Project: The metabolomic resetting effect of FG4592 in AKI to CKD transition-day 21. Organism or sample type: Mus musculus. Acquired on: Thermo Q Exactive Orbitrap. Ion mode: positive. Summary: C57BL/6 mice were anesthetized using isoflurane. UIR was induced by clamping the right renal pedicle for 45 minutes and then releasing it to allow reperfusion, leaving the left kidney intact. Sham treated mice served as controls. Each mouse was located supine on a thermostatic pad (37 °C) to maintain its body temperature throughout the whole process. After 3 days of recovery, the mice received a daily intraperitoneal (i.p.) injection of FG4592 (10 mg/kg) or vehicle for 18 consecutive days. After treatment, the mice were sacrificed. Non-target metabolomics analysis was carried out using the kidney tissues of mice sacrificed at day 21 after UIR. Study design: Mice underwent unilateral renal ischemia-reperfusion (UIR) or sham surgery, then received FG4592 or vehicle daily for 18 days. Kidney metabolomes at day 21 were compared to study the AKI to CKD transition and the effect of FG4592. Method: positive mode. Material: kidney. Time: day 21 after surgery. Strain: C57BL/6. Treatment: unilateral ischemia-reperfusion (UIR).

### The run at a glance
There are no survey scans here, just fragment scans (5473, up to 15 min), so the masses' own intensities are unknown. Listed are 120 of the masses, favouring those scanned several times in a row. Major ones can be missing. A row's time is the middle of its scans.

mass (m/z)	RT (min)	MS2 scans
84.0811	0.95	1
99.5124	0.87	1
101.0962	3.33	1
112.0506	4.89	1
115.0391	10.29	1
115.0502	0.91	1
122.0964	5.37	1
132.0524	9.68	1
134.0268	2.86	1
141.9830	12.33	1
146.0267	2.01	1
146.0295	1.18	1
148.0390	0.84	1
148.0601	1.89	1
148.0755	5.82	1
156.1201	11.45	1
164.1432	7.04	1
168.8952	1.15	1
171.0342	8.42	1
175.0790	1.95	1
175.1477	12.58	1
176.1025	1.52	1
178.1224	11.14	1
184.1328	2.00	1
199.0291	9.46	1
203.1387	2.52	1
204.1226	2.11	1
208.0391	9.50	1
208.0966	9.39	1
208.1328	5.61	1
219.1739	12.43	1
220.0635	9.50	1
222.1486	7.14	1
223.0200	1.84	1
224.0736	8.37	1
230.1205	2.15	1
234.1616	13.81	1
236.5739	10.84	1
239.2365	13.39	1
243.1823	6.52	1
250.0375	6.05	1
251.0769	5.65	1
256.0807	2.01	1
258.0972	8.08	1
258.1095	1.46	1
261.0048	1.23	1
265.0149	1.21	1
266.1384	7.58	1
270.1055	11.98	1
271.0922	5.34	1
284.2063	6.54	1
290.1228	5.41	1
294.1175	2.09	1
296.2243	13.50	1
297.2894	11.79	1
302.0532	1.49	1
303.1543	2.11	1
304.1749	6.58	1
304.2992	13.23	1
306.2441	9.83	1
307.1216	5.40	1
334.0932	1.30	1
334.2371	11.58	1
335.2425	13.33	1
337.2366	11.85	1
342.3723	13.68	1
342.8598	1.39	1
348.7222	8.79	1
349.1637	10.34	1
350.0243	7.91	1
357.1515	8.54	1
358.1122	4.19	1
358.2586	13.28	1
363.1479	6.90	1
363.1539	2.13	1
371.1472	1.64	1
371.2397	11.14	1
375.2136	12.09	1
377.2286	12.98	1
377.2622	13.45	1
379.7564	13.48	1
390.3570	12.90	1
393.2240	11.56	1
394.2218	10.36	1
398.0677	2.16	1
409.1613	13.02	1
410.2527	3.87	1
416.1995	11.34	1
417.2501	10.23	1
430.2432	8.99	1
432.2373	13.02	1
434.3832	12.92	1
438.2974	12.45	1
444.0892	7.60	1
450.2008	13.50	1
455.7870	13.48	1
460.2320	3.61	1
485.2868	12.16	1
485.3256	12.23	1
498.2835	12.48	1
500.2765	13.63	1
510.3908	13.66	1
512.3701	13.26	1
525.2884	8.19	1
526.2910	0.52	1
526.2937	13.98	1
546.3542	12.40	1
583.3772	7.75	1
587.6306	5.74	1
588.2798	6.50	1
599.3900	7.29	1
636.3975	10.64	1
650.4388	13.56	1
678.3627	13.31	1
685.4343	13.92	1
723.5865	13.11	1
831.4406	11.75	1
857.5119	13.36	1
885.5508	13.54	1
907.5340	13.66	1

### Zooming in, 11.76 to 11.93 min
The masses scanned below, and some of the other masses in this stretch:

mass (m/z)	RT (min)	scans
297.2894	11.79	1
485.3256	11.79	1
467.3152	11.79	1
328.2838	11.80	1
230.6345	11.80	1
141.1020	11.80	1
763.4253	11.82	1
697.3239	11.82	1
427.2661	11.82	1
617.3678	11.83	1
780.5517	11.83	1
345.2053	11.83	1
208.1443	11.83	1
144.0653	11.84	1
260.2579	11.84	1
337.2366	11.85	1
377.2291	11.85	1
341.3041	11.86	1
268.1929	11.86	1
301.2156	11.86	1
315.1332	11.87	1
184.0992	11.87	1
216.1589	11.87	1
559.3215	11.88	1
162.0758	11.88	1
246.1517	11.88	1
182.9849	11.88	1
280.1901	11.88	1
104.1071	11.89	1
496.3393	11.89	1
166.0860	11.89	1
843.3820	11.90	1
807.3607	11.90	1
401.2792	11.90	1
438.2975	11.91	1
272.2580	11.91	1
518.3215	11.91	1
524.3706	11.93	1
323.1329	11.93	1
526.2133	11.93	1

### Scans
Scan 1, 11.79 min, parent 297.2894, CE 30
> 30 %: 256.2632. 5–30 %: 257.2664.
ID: Tentative composition C18H37N2O+.
Annotated peaks:
256.2632 C16H34NO+ loss of C2H3N

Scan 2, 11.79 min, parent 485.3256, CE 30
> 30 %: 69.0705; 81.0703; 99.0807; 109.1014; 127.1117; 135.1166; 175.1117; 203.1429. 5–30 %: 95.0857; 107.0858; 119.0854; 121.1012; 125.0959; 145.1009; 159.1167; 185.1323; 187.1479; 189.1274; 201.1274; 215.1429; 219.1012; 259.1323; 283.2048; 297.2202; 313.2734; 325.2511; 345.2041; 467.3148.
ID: Ion formula C30H45O5+; adduct and structure open.
Annotated peaks:
69.0705 C5H9+
81.0703 C6H9+
95.0857 C7H11+
99.0807 C6H11O+
107.0858 C8H11+
109.1014 C8H13+
119.0854 C9H11+
121.1012 C9H13+
125.0959 C8H13O+
127.1117 C8H15O+
135.1166 C10H15+
145.1009 C11H13+
159.1167 C12H15+
175.1117 C12H15O+
185.1323 C14H17+
187.1479 C14H19+
189.1274 C13H17O+
201.1274 C14H17O+
203.1429 C14H19O+
215.1429 C15H19O+
219.1012 C13H15O3+
313.2734 C19H37O3+ loss of C11H8O2
467.3148 C30H43O4+ loss of H2O

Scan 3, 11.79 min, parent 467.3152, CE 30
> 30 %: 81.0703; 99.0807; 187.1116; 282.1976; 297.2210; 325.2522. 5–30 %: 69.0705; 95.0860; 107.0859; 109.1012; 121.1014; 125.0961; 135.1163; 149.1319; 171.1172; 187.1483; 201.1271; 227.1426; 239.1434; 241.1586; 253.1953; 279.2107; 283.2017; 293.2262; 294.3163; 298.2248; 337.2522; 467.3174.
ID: Ion formula C30H43O4+; adduct and structure open. Another ion of the same compound would help confirm this.
Annotated peaks:
69.0705 C5H9+
81.0703 C6H9+
95.0860 C7H11+
99.0807 C6H11O+
107.0859 C8H11+
109.1012 C8H13+
121.1014 C9H13+
125.0961 C8H13O+
135.1163 C10H15+
149.1319 C11H17+
171.1172 C13H15+
187.1116 C13H15O+
187.1483 C14H19+
201.1271 C14H17O+
227.1426 C16H19O+
239.1434 C17H19O+
241.1586 C17H21O+
253.1953 C19H25+
279.2107 C21H27+ loss of C9H16O4
282.1976 C20H26O+•
293.2262 C22H29+ loss of C8H14O4
297.2210 C21H29O+ loss of C9H14O3
325.2522 C23H33O+ loss of C7H10O3
337.2522 C24H33O+ loss of C6H10O3
467.3174 precursor

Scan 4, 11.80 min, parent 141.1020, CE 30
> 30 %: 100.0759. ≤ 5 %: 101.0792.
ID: Ion formula C7H13N2O+; adduct and structure open.
Annotated peaks:
100.0759 C5H10NO+ loss of C2H3N

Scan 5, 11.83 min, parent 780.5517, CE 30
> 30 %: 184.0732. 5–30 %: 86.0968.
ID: Lipid: PC 36:5 (C44H78NO8P, [M+H]+). Only the total of carbons and double bonds is known.
Annotated peaks:
86.0968 C5H12N+
184.0732 C5H15NO4P+

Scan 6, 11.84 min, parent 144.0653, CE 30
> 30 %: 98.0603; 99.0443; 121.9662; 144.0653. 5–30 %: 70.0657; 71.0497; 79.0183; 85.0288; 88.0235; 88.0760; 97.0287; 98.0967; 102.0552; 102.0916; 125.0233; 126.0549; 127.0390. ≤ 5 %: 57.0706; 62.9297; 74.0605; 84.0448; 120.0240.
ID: Ion formula C6H10NO3+; adduct and structure open.
Annotated peaks:
70.0657 C4H8N+ loss of C2H2O3
71.0497 C4H7O+ loss of C2H3NO2
74.0605 C3H8NO+ loss of C3H2O2
79.0183 C5H3O+
84.0448 C4H6NO+ loss of C2H4O2
85.0288 C4H5O2+ loss of C2H5NO
88.0760 C4H10NO+ loss of C2O2
97.0287 C5H5O2+ loss of CH5NO
98.0603 C5H8NO+ loss of CH2O2
99.0443 C5H7O2+ loss of CH3NO
102.0552 C4H8NO2+ loss of C2H2O
126.0549 C6H8NO2+ loss of H2O
127.0390 C6H7O3+ loss of NH3
144.0653 precursor

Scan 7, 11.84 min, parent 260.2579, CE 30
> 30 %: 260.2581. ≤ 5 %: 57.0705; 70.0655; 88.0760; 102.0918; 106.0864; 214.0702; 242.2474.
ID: Ion formula C15H34NO2+; adduct and structure open. Class: Fatty Acyls.
Annotated peaks:
57.0705 C4H9+
242.2474 C15H32NO+ loss of H2O
260.2581 precursor

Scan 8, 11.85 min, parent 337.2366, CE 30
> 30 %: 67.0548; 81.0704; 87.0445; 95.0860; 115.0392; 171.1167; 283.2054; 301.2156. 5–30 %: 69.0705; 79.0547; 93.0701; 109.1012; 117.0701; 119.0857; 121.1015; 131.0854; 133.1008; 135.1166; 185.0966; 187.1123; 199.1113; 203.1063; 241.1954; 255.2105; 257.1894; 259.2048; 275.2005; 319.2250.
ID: Ion formula C20H33O4+; adduct and structure open.
Annotated peaks:
67.0548 C5H7+
69.0705 C5H9+
79.0547 C6H7+
81.0704 C6H9+
87.0445 C4H7O2+
93.0701 C7H9+
95.0860 C7H11+
109.1012 C8H13+
115.0392 C5H7O3+
117.0701 C9H9+
119.0857 C9H11+
121.1015 C9H13+
131.0854 C10H11+
133.1008 C10H13+
135.1166 C10H15+
171.1167 C13H15+
185.0966 C13H13O+
241.1954 C18H25+
255.2105 C19H27+
275.2005 C18H27O2+ loss of C2H6O2
283.2054 C20H27O+ loss of 3 H2O
301.2156 C20H29O2+ loss of 2 H2O

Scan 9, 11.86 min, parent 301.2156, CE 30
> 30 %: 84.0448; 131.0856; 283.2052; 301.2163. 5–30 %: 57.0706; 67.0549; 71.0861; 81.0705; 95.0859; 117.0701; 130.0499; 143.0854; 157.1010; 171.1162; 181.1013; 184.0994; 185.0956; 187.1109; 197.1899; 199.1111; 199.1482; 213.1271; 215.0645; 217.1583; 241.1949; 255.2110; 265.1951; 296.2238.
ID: Ion formula C20H29O2+; adduct and structure open.
Annotated peaks:
57.0706 C4H9+
67.0549 C5H7+
71.0861 C5H11+
81.0705 C6H9+
95.0859 C7H11+
117.0701 C9H9+ loss of C11H20O2
131.0856 C10H11+ loss of C10H18O2
143.0854 C11H11+ loss of C9H18O2
157.1010 C12H13+ loss of C8H16O2
171.1162 C13H15+ loss of C7H14O2
185.0956 C13H13O+ loss of C7H16O
197.1899 C13H25O+ loss of C7H4O
199.1482 C15H19+ loss of C5H10O2
213.1271 C15H17O+ loss of C5H12O
217.1583 C15H21O+ loss of C5H8O
241.1949 C18H25+ loss of C2H4O2
255.2110 C19H27+ loss of CH2O2
265.1951 C20H25+ loss of 2 H2O
283.2052 C20H27O+ loss of H2O
301.2163 precursor

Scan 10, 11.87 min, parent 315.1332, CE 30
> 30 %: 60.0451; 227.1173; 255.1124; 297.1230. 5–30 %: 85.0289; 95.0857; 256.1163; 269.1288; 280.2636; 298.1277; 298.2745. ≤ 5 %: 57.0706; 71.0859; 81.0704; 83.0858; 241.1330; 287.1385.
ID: C17H19N2O4+; most likely C17H18N2O4 as [M+H]+. No structure assigned.
Annotated peaks:
57.0706 C4H9+
60.0451 C2H6NO+
81.0704 C6H9+
85.0289 C4H5O2+
95.0857 C7H11+
255.1124 C15H15N2O2+ loss of C2H4O2
269.1288 C16H17N2O2+ loss of CH2O2
297.1230 C17H17N2O3+ loss of H2O

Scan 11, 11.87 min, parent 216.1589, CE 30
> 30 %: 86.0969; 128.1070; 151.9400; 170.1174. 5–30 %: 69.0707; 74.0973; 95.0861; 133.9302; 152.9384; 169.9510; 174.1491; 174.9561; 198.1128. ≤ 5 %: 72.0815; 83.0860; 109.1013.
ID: Ion formula C11H22NO3+; adduct and structure open.
Annotated peaks:
69.0707 C5H9+ loss of C6H13NO3
74.0973 C4H12N+ loss of C7H10O3
86.0969 C5H12N+ loss of C6H10O3
95.0861 C7H11+ loss of C4H11NO3
128.1070 C7H14NO+ loss of C4H8O2
170.1174 C9H16NO2+ loss of C2H6O
174.1491 C9H20NO2+ loss of C2H2O

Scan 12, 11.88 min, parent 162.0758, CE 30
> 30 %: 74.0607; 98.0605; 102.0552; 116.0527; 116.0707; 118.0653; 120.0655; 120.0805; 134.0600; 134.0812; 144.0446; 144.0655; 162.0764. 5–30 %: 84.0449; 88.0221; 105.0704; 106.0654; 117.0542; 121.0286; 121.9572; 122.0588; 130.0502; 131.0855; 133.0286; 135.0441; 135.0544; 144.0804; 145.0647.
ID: C6H12NO4+; most likely C6H11NO4 as [M+H]+. No structure assigned. Class: Carboxylic acids and derivatives.
Annotated peaks:
74.0607 C3H8NO+ loss of C3H4O3
84.0449 C4H6NO+ loss of C2H6O3
98.0605 C5H8NO+ loss of CH2O2 + H2O
102.0552 C4H8NO2+ loss of C2H4O2
116.0707 C5H10NO2+ loss of CH2O2
117.0542 C5H9O3+ loss of CH3NO
120.0655 C4H10NO3+ loss of C2H2O
130.0502 C5H8NO3+ loss of CH4O
134.0812 C5H12NO3+ loss of CO
144.0655 C6H10NO3+ loss of H2O
162.0764 precursor

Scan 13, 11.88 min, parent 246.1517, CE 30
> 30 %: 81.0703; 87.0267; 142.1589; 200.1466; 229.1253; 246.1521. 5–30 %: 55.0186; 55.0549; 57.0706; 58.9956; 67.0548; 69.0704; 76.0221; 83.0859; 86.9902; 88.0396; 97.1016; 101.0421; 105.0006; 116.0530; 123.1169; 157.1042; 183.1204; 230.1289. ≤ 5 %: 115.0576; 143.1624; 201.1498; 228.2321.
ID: Likely 2-octyl-1,3-thiazolidine-4-carboxylic acid, CCCCCCCCC1NC(C(=O)O)CS1 (C12H23NO2S, [M+H]+). Class: Carboxylic acids and derivatives.
Annotated peaks:
55.0186 C3H3O+ loss of C9H21NOS
55.0549 C4H7+ loss of C8H17NO2S
57.0706 C4H9+ from *CCCC
58.9956 C2H3S+ loss of C10H21NO2
67.0548 C5H7+ loss of C7H17NO2S
69.0704 C5H9+ loss of C7H15NO2S
76.0221 C2H6NS+ loss of C10H18O2
81.0703 C6H9+ loss of C6H15NO2S
83.0859 C6H11+ loss of C6H13NO2S
86.9902 C3H3OS+ loss of C9H21NO
87.0267 C4H7S+ loss of C8H17NO2
88.0396 C3H6NO2+ loss of C9H18S
97.1016 C7H13+ loss of C5H11NO2S
101.0421 C5H9S+ loss of C7H15NO2
105.0006 C3H5O2S+ loss of C9H19N
115.0576 C6H11S+ loss of C6H13NO2
116.0530 C5H10NS+ loss of C7H14O2
123.1169 C9H15+ loss of C3H9NO2S
142.1589 C9H20N+ loss of C3H4O2S
157.1042 C9H17S+ loss of C3H7NO2
183.1204 C11H19S+ loss of CH5NO2
200.1466 C11H22NS+ loss of CH2O2
229.1253 C12H21O2S+ loss of NH3
246.1521 precursor
Chance of each structure for C12H23NO2S [M+H]+:
2-octyl-1,3-thiazolidine-4-carboxylic acid, CCCCCCCCC1NC(C(=O)O)CS1: 70%
not listed: 30%

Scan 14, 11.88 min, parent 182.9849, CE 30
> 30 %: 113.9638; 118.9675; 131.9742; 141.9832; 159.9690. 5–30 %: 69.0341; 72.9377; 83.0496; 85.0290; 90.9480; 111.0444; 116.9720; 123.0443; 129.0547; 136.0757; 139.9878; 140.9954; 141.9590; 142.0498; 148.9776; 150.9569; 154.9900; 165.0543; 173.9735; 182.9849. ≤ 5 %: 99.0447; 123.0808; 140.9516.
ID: Likely inorganic or metal-containing ion.

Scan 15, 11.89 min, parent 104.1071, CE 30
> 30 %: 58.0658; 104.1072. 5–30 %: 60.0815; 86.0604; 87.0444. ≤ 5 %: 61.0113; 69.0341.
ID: Best structure, with high confidence: Choline, C[N+](C)(C)CCO (C5H14NO, [M]+). Class: Organonitrogen compounds. A better scan would help confirm this. The spectrum may be mixed.
Annotated peaks:
58.0658 C3H8N+ dimethyliminium
60.0815 C3H10N+ protonated trimethylamine
104.1072 precursor
Chance of each structure for C5H14NO [M]+:
Choline, C[N+](C)(C)CCO: 91%
not listed: 9%

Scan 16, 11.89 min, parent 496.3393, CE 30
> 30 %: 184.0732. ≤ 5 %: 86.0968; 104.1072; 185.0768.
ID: Fragments are those of a lysophosphatidylcholine. Mass fits LPC 16:0, C24H50NO7P, as [M+H]+. The spectrum gives chain length, not branching or attachment site.
Annotated peaks:
86.0968 C5H12N+
104.1072 C5H14NO+
184.0732 C5H15NO4P+

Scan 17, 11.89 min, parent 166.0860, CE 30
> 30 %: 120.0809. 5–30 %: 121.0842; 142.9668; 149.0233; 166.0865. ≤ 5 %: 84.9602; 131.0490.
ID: Ion formula C9H12NO2+; adduct and structure open. Class: Carboxylic acids and derivatives.
Annotated peaks:
120.0809 C8H10N+ loss of CH2O2
166.0865 precursor

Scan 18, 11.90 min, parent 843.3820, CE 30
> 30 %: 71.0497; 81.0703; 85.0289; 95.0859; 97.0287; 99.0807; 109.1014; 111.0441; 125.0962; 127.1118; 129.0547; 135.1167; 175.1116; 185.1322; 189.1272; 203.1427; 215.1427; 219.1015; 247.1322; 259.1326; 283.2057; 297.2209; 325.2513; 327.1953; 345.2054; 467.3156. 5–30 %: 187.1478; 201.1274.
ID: Small ions: 135.1167 C10H15+, 129.0547 C6H9O3+, 127.1118 C8H15O+, 125.0962 C8H13O+, 111.0441 C6H7O2+, 109.1014 C8H13+, 99.0807 C6H11O+, 97.0287 C5H5O2+, 95.0859 C7H11+, 85.0289 C4H5O2+, 81.0703 C6H9+, 71.0497 C4H7O+.

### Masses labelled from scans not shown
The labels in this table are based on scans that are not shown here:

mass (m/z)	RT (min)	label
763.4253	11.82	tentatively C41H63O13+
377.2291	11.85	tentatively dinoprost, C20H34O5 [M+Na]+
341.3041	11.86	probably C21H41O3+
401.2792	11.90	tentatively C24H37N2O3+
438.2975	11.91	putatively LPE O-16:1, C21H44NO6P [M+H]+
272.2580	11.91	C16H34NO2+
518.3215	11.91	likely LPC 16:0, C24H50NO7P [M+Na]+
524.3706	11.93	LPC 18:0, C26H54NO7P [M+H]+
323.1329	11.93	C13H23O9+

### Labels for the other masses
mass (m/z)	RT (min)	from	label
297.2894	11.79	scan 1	tentatively C18H37N2O+
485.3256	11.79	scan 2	C30H45O5+
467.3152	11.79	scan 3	probably C30H43O4+
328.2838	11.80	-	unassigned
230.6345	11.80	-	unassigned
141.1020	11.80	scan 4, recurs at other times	C7H13N2O+ (perhaps background, or a peak's tail)
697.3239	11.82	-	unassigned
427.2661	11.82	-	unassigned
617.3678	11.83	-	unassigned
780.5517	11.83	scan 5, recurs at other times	PC 36:5, C44H78NO8P [M+H]+ (perhaps background, or a peak's tail)
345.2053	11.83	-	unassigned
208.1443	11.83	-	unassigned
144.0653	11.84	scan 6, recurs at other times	C6H10NO3+ (perhaps background, or a peak's tail)
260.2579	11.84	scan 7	C15H34NO2+
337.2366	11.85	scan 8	C20H33O4+
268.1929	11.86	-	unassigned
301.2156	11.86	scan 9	C20H29O2+
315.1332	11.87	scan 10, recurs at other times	probably C17H18N2O4 [M+H]+ (perhaps background, or a peak's tail)
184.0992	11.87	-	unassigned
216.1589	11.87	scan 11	C11H22NO3+
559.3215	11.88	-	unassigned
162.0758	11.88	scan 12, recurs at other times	probably C6H11NO4 [M+H]+ (perhaps background, or a peak's tail)
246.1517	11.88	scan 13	likely 2-octyl-1,3-thiazolidine-4-carboxylic acid, C12H23NO2S [M+H]+
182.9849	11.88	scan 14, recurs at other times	probably an inorganic or metal-containing ion (perhaps background, or a peak's tail)
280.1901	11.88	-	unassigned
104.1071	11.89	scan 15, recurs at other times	likely Choline, C5H14NO [M]+ (the spectrum may be mixed) (perhaps background, or a peak's tail)
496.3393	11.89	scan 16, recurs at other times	LPC 16:0, C24H50NO7P [M+H]+ (perhaps background, or a peak's tail)
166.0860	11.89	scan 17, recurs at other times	C9H12NO2+ (perhaps background, or a peak's tail)
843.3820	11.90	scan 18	unassigned
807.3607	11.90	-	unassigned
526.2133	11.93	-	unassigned